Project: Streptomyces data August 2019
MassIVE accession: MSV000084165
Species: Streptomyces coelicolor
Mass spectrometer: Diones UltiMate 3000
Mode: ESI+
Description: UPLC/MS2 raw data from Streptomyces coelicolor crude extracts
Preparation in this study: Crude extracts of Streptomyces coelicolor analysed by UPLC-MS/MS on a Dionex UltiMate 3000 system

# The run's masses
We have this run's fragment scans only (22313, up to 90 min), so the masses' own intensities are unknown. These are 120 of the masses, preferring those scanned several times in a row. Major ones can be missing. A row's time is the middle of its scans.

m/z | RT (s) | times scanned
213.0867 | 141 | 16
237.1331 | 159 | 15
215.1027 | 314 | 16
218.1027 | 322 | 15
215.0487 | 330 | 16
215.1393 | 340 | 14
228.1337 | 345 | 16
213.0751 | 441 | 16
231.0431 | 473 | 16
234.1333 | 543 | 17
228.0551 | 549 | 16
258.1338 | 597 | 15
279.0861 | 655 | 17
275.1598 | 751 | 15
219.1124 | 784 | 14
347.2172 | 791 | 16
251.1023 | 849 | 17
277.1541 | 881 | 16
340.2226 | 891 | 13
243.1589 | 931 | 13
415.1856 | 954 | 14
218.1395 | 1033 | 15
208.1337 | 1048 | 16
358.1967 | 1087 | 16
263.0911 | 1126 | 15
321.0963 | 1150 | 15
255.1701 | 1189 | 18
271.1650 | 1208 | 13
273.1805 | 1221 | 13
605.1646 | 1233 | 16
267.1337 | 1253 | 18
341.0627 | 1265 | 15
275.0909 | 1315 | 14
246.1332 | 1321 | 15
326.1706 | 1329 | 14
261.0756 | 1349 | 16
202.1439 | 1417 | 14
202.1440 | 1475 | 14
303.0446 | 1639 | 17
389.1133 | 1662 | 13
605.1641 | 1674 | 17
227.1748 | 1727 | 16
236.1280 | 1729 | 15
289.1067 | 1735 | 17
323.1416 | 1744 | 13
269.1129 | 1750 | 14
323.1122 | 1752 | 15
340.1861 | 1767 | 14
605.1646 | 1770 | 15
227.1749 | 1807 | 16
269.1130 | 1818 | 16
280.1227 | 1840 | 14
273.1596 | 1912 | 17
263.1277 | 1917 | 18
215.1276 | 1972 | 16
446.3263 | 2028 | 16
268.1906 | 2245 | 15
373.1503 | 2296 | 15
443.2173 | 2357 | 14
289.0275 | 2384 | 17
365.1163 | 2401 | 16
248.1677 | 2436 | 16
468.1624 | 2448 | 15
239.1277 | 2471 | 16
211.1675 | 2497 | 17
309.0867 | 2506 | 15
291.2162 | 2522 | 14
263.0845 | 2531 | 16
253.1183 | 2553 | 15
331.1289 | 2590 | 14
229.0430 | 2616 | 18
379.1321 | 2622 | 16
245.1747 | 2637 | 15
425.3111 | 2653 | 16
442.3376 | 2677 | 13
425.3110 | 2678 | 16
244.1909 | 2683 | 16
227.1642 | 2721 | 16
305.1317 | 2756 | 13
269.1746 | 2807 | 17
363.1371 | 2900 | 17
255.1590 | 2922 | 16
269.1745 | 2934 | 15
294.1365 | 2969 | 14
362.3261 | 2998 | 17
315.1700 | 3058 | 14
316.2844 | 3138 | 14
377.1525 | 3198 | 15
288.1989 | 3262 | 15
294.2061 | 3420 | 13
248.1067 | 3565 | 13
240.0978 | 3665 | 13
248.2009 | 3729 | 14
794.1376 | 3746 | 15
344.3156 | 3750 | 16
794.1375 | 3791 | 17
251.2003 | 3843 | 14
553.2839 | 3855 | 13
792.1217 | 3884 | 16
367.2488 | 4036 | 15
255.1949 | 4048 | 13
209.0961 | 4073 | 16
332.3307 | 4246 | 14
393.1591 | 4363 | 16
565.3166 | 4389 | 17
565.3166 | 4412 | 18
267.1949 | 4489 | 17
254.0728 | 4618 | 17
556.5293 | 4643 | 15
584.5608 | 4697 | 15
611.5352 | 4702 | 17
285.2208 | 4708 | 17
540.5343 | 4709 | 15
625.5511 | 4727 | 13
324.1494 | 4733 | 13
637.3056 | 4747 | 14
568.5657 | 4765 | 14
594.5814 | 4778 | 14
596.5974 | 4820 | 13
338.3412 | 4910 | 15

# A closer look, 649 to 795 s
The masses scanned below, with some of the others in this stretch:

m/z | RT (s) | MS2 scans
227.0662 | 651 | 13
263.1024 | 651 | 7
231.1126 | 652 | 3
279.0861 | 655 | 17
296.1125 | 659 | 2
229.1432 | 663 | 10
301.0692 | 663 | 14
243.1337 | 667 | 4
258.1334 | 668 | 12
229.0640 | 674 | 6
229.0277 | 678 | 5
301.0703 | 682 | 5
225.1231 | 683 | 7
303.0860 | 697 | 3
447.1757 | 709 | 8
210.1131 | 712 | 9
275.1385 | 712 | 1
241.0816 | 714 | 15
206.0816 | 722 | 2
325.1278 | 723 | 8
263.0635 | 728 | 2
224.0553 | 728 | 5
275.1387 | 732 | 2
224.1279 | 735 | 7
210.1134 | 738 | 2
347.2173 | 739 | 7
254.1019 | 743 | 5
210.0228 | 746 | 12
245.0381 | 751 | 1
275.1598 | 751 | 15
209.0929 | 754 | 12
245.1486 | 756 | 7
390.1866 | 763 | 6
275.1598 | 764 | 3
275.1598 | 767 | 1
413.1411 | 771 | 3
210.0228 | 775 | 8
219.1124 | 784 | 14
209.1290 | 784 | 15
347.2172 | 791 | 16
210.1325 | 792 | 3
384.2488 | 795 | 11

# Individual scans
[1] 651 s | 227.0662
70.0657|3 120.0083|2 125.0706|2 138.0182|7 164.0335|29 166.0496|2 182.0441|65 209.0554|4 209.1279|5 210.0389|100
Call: Ion C9H11N2O5+, likely [M+H]+ of C9H10N2O5; structure open. (p = 0.96).
Fragment ions:
- 138.0182: C6H4NO3+
- 164.0335: C8H6NO3+
- 182.0441: C8H8NO4+
- 210.0389: C9H8NO5+

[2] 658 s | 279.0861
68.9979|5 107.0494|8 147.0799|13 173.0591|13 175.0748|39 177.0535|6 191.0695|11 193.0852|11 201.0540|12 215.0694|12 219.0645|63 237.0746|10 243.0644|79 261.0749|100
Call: Ion C14H15O6+, likely [M+H]+ of C14H14O6; structure open. (p = 0.98).
Fragment ions:
- 68.9979: C3HO2+
- 107.0494: C7H7O+
- 147.0799: C10H11O+
- 173.0591: C11H9O2+
- 175.0748: C11H11O2+
- 177.0535: C10H9O3+
- 191.0695: C11H11O3+
- 193.0852: C11H13O3+
- 201.0540: C12H9O3+
- 215.0694: C13H11O3+
- 219.0645: C12H11O4+
- 237.0746: C12H13O5+
- 243.0644: C14H11O4+
- 261.0749: C14H13O5+

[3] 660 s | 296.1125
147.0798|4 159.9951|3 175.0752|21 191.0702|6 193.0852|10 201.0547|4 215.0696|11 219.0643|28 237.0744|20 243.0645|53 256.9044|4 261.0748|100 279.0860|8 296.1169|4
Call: Comes out with scan 2, and together they fit one molecule, C14H14O6, as [M+H]+ there and [M+NH4]+ here. The ion is then C14H18NO6+.
Fragment ions:
- 175.0752: C11H11O2+
- 191.0702: C11H11O3+
- 193.0852: C11H13O3+
- 215.0696: C13H11O3+
- 219.0643: C12H11O4+
- 237.0744: C12H13O5+
- 243.0645: C14H11O4+
- 261.0748: C14H13O5+
- 279.0860: C14H15O6+

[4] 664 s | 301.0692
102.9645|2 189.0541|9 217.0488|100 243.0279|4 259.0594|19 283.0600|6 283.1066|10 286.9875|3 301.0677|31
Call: The ion is C16H13O6+. (p = 1.00).
Fragment ions:
- 189.0541: C11H9O3+
- 217.0488: C12H9O4+
- 243.0279: C13H7O5+
- 259.0594: C14H11O5+
- 283.0600: C16H11O5+
- 301.0677: C16H13O6+ (precursor)

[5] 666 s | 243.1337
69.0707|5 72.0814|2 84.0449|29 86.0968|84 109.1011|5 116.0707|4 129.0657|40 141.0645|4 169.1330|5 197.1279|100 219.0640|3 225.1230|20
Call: Ion C11H19N2O4+, likely [M+H]+ of C11H18N2O4; structure open. (p = 0.84).
Chance of each structure for C11H18N2O4 [M+H]+:
- 3-(5-butan-2-yl-3,6-dioxopiperazin-2-yl)propanoic acid, CCC(C)C1NC(=O)C(CCC(=O)O)NC1=O: 7%
- PyroglutamylIsoleucine, CCC(C)C(NC(=O)C1CCC(=O)N1)C(=O)O: 6%
- Pyroglutamylleucine, CC(C)CC(NC(=O)C1CCC(=O)N1)C(=O)O: 5%
- none of these: 82%
Fragment ions:
- 69.0707: C5H9+
- 84.0449: C4H6NO+
- 86.0968: C5H12N+
- 109.1011: C8H13+
- 129.0657: C5H9N2O2+
- 141.0645: C6H9N2O2+
- 169.1330: C9H17N2O+
- 197.1279: C10H17N2O2+
- 225.1230: C11H17N2O3+

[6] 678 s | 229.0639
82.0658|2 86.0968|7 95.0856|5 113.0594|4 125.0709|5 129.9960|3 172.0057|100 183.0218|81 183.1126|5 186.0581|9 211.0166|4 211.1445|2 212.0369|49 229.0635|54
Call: The ion is C9H13N2O3S+. (p = 0.98).
Fragment ions:
- 95.0856: C7H11+
- 125.0709: C6H9N2O+
- 172.0057: C6H6NO3S+
- 183.0218: C7H7N2O2S+
- 186.0581: C8H12NO2S+
- 212.0369: C9H10NO3S+
- 229.0635: C9H13N2O3S+ (precursor)

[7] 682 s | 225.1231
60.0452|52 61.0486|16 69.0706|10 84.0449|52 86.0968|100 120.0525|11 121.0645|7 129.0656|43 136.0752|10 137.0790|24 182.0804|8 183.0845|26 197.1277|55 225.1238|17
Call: The ion is C11H17N2O3+. (p = 0.98).
Fragment ions:
- 60.0452: C2H6NO+
- 69.0706: C5H9+
- 84.0449: C4H6NO+
- 86.0968: C5H12N+
- 121.0645: C8H9O+
- 129.0656: C5H9N2O2+
- 136.0752: C8H10NO+
- 182.0804: C9H12NO3+
- 197.1277: C10H17N2O2+
- 225.1238: C11H17N2O3+ (precursor)

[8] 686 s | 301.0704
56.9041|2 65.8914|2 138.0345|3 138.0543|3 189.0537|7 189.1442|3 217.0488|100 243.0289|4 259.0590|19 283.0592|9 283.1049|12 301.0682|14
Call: The ion is C16H13O6+. (p = 1.00).
Fragment ions:
- 189.0537: C11H9O3+
- 217.0488: C12H9O4+
- 243.0289: C13H7O5+
- 259.0590: C14H11O5+
- 283.0592: C16H11O5+
- 301.0682: C16H13O6+ (precursor)

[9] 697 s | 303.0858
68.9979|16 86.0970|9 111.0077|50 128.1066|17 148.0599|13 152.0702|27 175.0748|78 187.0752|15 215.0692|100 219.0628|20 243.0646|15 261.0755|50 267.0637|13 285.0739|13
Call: Ion C16H15O6+, likely [M+H]+ of C16H14O6; structure open. (p = 0.96).
Chance of each structure for C16H14O6 [M+H]+:
- CC1(O)CC(=O)c2c(Cc3cc(O)cc(=O)o3)cccc2O1: 26%
- Mutactin, Cc1cc(O)c2c(c1-c1cc(=O)cc(O)o1)CC(O)CC2=O: 11%
- CC1(O)CC(=O)c2c(O)cccc2C1c1cc(O)cc(=O)o1: 11%
- none of these: 52%
Fragment ions:
- 68.9979: C3HO2+
- 111.0077: C5H3O3+
- 175.0748: C11H11O2+
- 187.0752: C12H11O2+
- 215.0692: C13H11O3+
- 243.0646: C14H11O4+
- 261.0755: C14H13O5+
- 267.0637: C16H11O4+
- 285.0739: C16H13O5+

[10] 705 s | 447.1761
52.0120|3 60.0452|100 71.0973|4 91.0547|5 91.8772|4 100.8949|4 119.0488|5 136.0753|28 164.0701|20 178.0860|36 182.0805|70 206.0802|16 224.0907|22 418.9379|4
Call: The ion is C22H27N2O8+. (p = 0.91).
Chance of each structure for C11H13NO4 [2M+H]+:
- 3-acetamido-2-hydroxy-3-phenylpropanoic acid, CC(=O)NC(c1ccccc1)C(O)C(=O)O (in silico): 12%
- none of these: 88%
Fragment ions:
- 60.0452: C2H6NO+
- 91.0547: C7H7+
- 119.0488: C8H7O+
- 136.0753: C8H10NO+
- 164.0701: C9H10NO2+
- 178.0860: C10H12NO2+
- 182.0805: C9H12NO3+
- 206.0802: C11H12NO3+
- 224.0907: C11H14NO4+

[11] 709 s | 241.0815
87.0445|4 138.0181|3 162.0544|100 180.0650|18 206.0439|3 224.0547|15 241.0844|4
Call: The ion is C10H13N2O5+. (p = 1.00).
Fragment ions:
- 162.0544: C9H8NO2+
- 180.0650: C9H10NO3+
- 224.0547: C10H10NO5+

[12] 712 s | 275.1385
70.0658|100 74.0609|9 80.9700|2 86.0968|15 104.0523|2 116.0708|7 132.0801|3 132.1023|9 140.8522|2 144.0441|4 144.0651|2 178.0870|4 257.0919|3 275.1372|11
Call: Ion C15H19N2O3+, likely [M+H]+ of C15H18N2O3; structure open. (p = 0.84).
Fragment ions:
- 70.0658: C4H8N+
- 74.0609: C3H8NO+
- 86.0968: C5H12N+
- 116.0708: C5H10NO2+
- 132.1023: C6H14NO2+
- 144.0441: C9H6NO+
- 275.1372: C15H19N2O3+ (precursor)

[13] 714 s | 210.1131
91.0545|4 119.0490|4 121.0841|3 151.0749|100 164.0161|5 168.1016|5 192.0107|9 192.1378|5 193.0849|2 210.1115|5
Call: Level 2: C11H15NO3 | [M+H]+ | CC(=O)NCCc1ccc(O)c(OC)c1.
Fragment ions:
- 91.0545: C7H7+ benzyl/tropylium
- 119.0490: C8H7O+
- 151.0749: C9H11O2+
- 168.1016: C9H14NO2+
- 193.0849: C11H13O3+
- 210.1115: C11H16NO3+ (precursor)

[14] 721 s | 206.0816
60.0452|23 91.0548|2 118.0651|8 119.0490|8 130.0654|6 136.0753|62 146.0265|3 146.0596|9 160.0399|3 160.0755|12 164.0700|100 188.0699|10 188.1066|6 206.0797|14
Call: The ion is C11H12NO3+. (p = 1.00).
Fragment ions:
- 60.0452: C2H6NO+
- 118.0651: C8H8N+
- 119.0490: C8H7O+
- 130.0654: C9H8N+
- 136.0753: C8H10NO+
- 146.0596: C9H8NO+
- 160.0755: C10H10NO+
- 164.0700: C9H10NO2+
- 188.0699: C11H10NO2+
- 206.0797: C11H12NO3+ (precursor)

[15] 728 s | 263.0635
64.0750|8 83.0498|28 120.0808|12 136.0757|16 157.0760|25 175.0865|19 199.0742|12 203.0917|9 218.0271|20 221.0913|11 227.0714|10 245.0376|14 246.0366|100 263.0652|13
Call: The ion is C10H12N2NaO5+. Another ion of the same compound would help confirm this. (p = 0.98).
Fragment ions:
- 83.0498: C5H7O+
- 120.0808: C8H10N+
- 136.0757: C8H10NO+
- 246.0366: C10H9NNaO5+
- 263.0652: C10H12N2NaO5+ (precursor)

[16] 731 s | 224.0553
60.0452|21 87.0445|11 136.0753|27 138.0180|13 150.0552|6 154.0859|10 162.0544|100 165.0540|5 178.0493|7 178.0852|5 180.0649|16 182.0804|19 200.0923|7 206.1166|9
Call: Ion C10H10NO5+, likely [M+H]+ of C10H9NO5; structure open. (p = 0.86).
Fragment ions:
- 60.0452: C2H6NO+
- 87.0445: C4H7O2+
- 136.0753: C8H10NO+
- 138.0180: C6H4NO3+
- 150.0552: C8H8NO2+
- 162.0544: C9H8NO2+
- 165.0540: C9H9O3+
- 178.0493: C9H8NO3+
- 180.0649: C9H10NO3+

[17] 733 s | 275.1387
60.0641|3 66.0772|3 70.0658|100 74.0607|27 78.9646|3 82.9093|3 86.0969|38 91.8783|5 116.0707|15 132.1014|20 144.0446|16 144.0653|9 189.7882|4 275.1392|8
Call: The ion is C15H19N2O3+. (p = 0.97).
Fragment ions:
- 70.0658: C4H8N+
- 74.0607: C3H8NO+
- 86.0969: C5H12N+
- 116.0707: C5H10NO2+
- 132.1014: C6H14NO2+
- 144.0446: C9H6NO+
- 144.0653: C6H10NO3+
- 275.1392: C15H19N2O3+ (precursor)

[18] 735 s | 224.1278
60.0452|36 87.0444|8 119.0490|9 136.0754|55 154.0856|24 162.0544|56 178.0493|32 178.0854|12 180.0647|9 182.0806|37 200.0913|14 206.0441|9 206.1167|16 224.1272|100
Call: The ion is C12H18NO3+. (p = 1.00).
Fragment ions:
- 60.0452: C2H6NO+
- 87.0444: C4H7O2+
- 119.0490: C8H7O+
- 136.0754: C8H10NO+
- 154.0856: C8H12NO2+
- 162.0544: C9H8NO2+
- 178.0854: C10H12NO2+
- 180.0647: C9H10NO3+
- 182.0806: C9H12NO3+
- 206.1167: C12H16NO2+
- 224.1272: C12H18NO3+ (precursor)

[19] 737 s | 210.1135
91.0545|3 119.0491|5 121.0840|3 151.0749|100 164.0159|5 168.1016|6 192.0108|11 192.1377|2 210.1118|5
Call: [M+H]+ of C11H15NO3; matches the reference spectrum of COc1cc(CCNC(C)=O)ccc1O.
Fragment ions:
- 91.0545: C7H7+ benzyl/tropylium
- 119.0491: C8H7O+
- 151.0749: C9H11O2+
- 168.1016: C9H14NO2+
- 210.1118: C11H16NO3+ (precursor)

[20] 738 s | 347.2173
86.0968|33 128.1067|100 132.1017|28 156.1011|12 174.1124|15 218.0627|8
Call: The ion is C16H31N2O6+. (p = 1.00).
Fragment ions:
- 86.0968: C5H12N+
- 128.1067: C7H14NO+
- 132.1017: C6H14NO2+
- 156.1011: C8H14NO2+
- 174.1124: C8H16NO3+

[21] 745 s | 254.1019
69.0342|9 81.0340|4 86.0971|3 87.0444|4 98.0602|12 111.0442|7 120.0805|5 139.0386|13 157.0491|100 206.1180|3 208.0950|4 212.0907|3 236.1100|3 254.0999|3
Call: Ion formula probably C12H16NO5+. (p = 0.61).
Fragment ions:
- 69.0342: C4H5O+
- 87.0444: C4H7O2+
- 98.0602: C5H8NO+
- 111.0442: C6H7O2+
- 120.0805: C8H10N+
- 139.0386: C7H7O3+
- 157.0491: C7H9O4+
- 254.0999: C12H16NO5+ (precursor)

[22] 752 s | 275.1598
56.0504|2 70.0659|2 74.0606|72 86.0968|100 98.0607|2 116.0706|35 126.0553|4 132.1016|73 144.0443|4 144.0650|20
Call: Ion C12H23N2O5+, likely [M+H]+ of C12H22N2O5; structure open. (p = 1.00).
Fragment ions:
- 74.0606: C3H8NO+
- 86.0968: C5H12N+
- 116.0706: C5H10NO2+
- 132.1016: C6H14NO2+
- 144.0650: C6H10NO3+

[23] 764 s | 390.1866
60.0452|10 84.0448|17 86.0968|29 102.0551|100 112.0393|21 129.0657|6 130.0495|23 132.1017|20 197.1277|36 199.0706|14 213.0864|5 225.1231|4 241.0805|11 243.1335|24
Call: Ion C16H28N3O8+, likely [M+H]+ of C16H27N3O8; structure open. (p = 0.99).
Fragment ions:
- 60.0452: C2H6NO+
- 84.0448: C4H6NO+
- 86.0968: C5H12N+
- 102.0551: C4H8NO2+
- 112.0393: C5H6NO2+
- 129.0657: C5H9N2O2+
- 130.0495: C5H8NO3+
- 132.1017: C6H14NO2+
- 197.1277: C10H17N2O2+
- 199.0706: C8H11N2O4+
- 213.0864: C9H13N2O4+
- 241.0805: C10H13N2O5+
- 243.1335: C11H19N2O4+

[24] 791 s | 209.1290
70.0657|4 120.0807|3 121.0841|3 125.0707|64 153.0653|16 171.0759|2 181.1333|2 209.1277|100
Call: The ion is C11H17N2O2+. (p = 0.99).
Fragment ions:
- 70.0657: C4H8N+
- 120.0807: C8H10N+
- 125.0707: C6H9N2O+
- 153.0653: C7H9N2O2+
- 209.1277: C11H17N2O2+ (precursor)

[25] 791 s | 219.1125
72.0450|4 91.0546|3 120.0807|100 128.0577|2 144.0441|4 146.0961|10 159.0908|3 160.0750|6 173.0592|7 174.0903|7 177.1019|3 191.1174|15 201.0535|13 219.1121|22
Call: The ion is C12H15N2O2+. (p = 1.00).
Chance of each structure for C12H14N2O2 [M+H]+:
- Cyclo(L-Phe-Ala), CC1NC(=O)C(Cc2ccccc2)NC1=O: 46%
- none of these: 54%
Fragment ions:
- 120.0807: C8H10N+
- 144.0441: C9H6NO+
- 146.0961: C10H12N+
- 160.0750: C10H10NO+
- 173.0592: C11H9O2+
- 174.0903: C11H12NO+
- 191.1174: C11H15N2O+
- 219.1121: C12H15N2O2+ (precursor)

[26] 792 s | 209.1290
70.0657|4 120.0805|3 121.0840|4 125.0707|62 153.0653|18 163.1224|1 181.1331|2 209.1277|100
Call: The ion is C11H17N2O2+. (p = 0.99).
Fragment ions:
- 70.0657: C4H8N+
- 120.0805: C8H10N+
- 125.0707: C6H9N2O+
- 153.0653: C7H9N2O2+
- 209.1277: C11H17N2O2+ (precursor)

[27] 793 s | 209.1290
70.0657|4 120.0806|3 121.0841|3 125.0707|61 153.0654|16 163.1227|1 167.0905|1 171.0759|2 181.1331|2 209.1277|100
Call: The ion is C11H17N2O2+. (p = 0.99).
Fragment ions:
- 70.0657: C4H8N+
- 120.0806: C8H10N+
- 125.0707: C6H9N2O+
- 153.0654: C7H9N2O2+
- 209.1277: C11H17N2O2+ (precursor)

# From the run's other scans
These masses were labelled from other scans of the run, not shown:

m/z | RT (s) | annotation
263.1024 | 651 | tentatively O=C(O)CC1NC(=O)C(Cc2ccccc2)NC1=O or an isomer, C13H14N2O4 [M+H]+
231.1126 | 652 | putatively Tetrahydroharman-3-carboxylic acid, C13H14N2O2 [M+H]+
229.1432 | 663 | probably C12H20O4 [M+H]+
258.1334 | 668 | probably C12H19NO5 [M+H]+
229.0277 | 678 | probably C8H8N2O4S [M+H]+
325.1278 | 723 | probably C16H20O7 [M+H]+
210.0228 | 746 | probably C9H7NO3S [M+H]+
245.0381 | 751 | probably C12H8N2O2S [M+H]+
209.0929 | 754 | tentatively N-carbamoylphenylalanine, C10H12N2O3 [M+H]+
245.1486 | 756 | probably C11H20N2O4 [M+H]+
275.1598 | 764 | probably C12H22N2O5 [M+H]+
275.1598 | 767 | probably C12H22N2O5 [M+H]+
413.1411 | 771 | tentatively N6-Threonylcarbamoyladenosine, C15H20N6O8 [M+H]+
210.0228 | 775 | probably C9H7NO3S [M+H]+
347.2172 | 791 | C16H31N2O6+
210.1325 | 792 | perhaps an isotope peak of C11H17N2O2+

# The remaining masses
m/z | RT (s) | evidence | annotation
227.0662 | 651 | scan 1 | probably C9H10N2O5 [M+H]+
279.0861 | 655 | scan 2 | probably C14H14O6 [M+H]+
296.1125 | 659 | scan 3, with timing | probably [M+NH4]+ of the molecule that gives 279.0861 (C14H14O6)
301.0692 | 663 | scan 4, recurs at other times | C16H13O6+ (perhaps background, or a peak's tail)
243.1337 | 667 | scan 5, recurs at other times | probably C11H18N2O4 [M+H]+ (perhaps background, or a peak's tail)
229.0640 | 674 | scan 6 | C9H13N2O3S+
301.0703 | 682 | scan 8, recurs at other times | C16H13O6+ (perhaps background, or a peak's tail)
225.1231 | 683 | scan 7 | C11H17N2O3+
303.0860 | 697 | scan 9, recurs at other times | probably C16H14O6 [M+H]+ (perhaps background, or a peak's tail)
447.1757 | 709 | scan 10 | C22H27N2O8+
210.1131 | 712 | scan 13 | putatively COc1cc(CCNC(C)=O)ccc1O, C11H15NO3 [M+H]+
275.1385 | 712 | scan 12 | probably C15H18N2O3 [M+H]+
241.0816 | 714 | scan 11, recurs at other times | C10H13N2O5+ (perhaps background, or a peak's tail)
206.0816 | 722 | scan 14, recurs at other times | C11H12NO3+ (perhaps background, or a peak's tail)
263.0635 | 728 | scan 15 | probably C10H12N2NaO5+
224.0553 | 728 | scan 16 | probably C10H9NO5 [M+H]+
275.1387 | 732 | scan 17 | C15H19N2O3+
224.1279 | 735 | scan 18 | C12H18NO3+
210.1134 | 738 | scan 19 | putatively COc1cc(CCNC(C)=O)ccc1O, C11H15NO3 [M+H]+
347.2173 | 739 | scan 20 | C16H31N2O6+
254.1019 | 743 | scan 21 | tentatively C12H16NO5+
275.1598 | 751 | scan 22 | probably C12H22N2O5 [M+H]+
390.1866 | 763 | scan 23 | probably C16H27N3O8 [M+H]+
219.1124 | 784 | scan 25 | C12H15N2O2+
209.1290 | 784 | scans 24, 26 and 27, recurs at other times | C11H17N2O2+ (perhaps background, or a peak's tail)
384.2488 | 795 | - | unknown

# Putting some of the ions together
- At 655 s, 2 masses probably come from one molecule, C14H14O6: 279.0861 [M+H]+ and 296.1125 [M+NH4]+.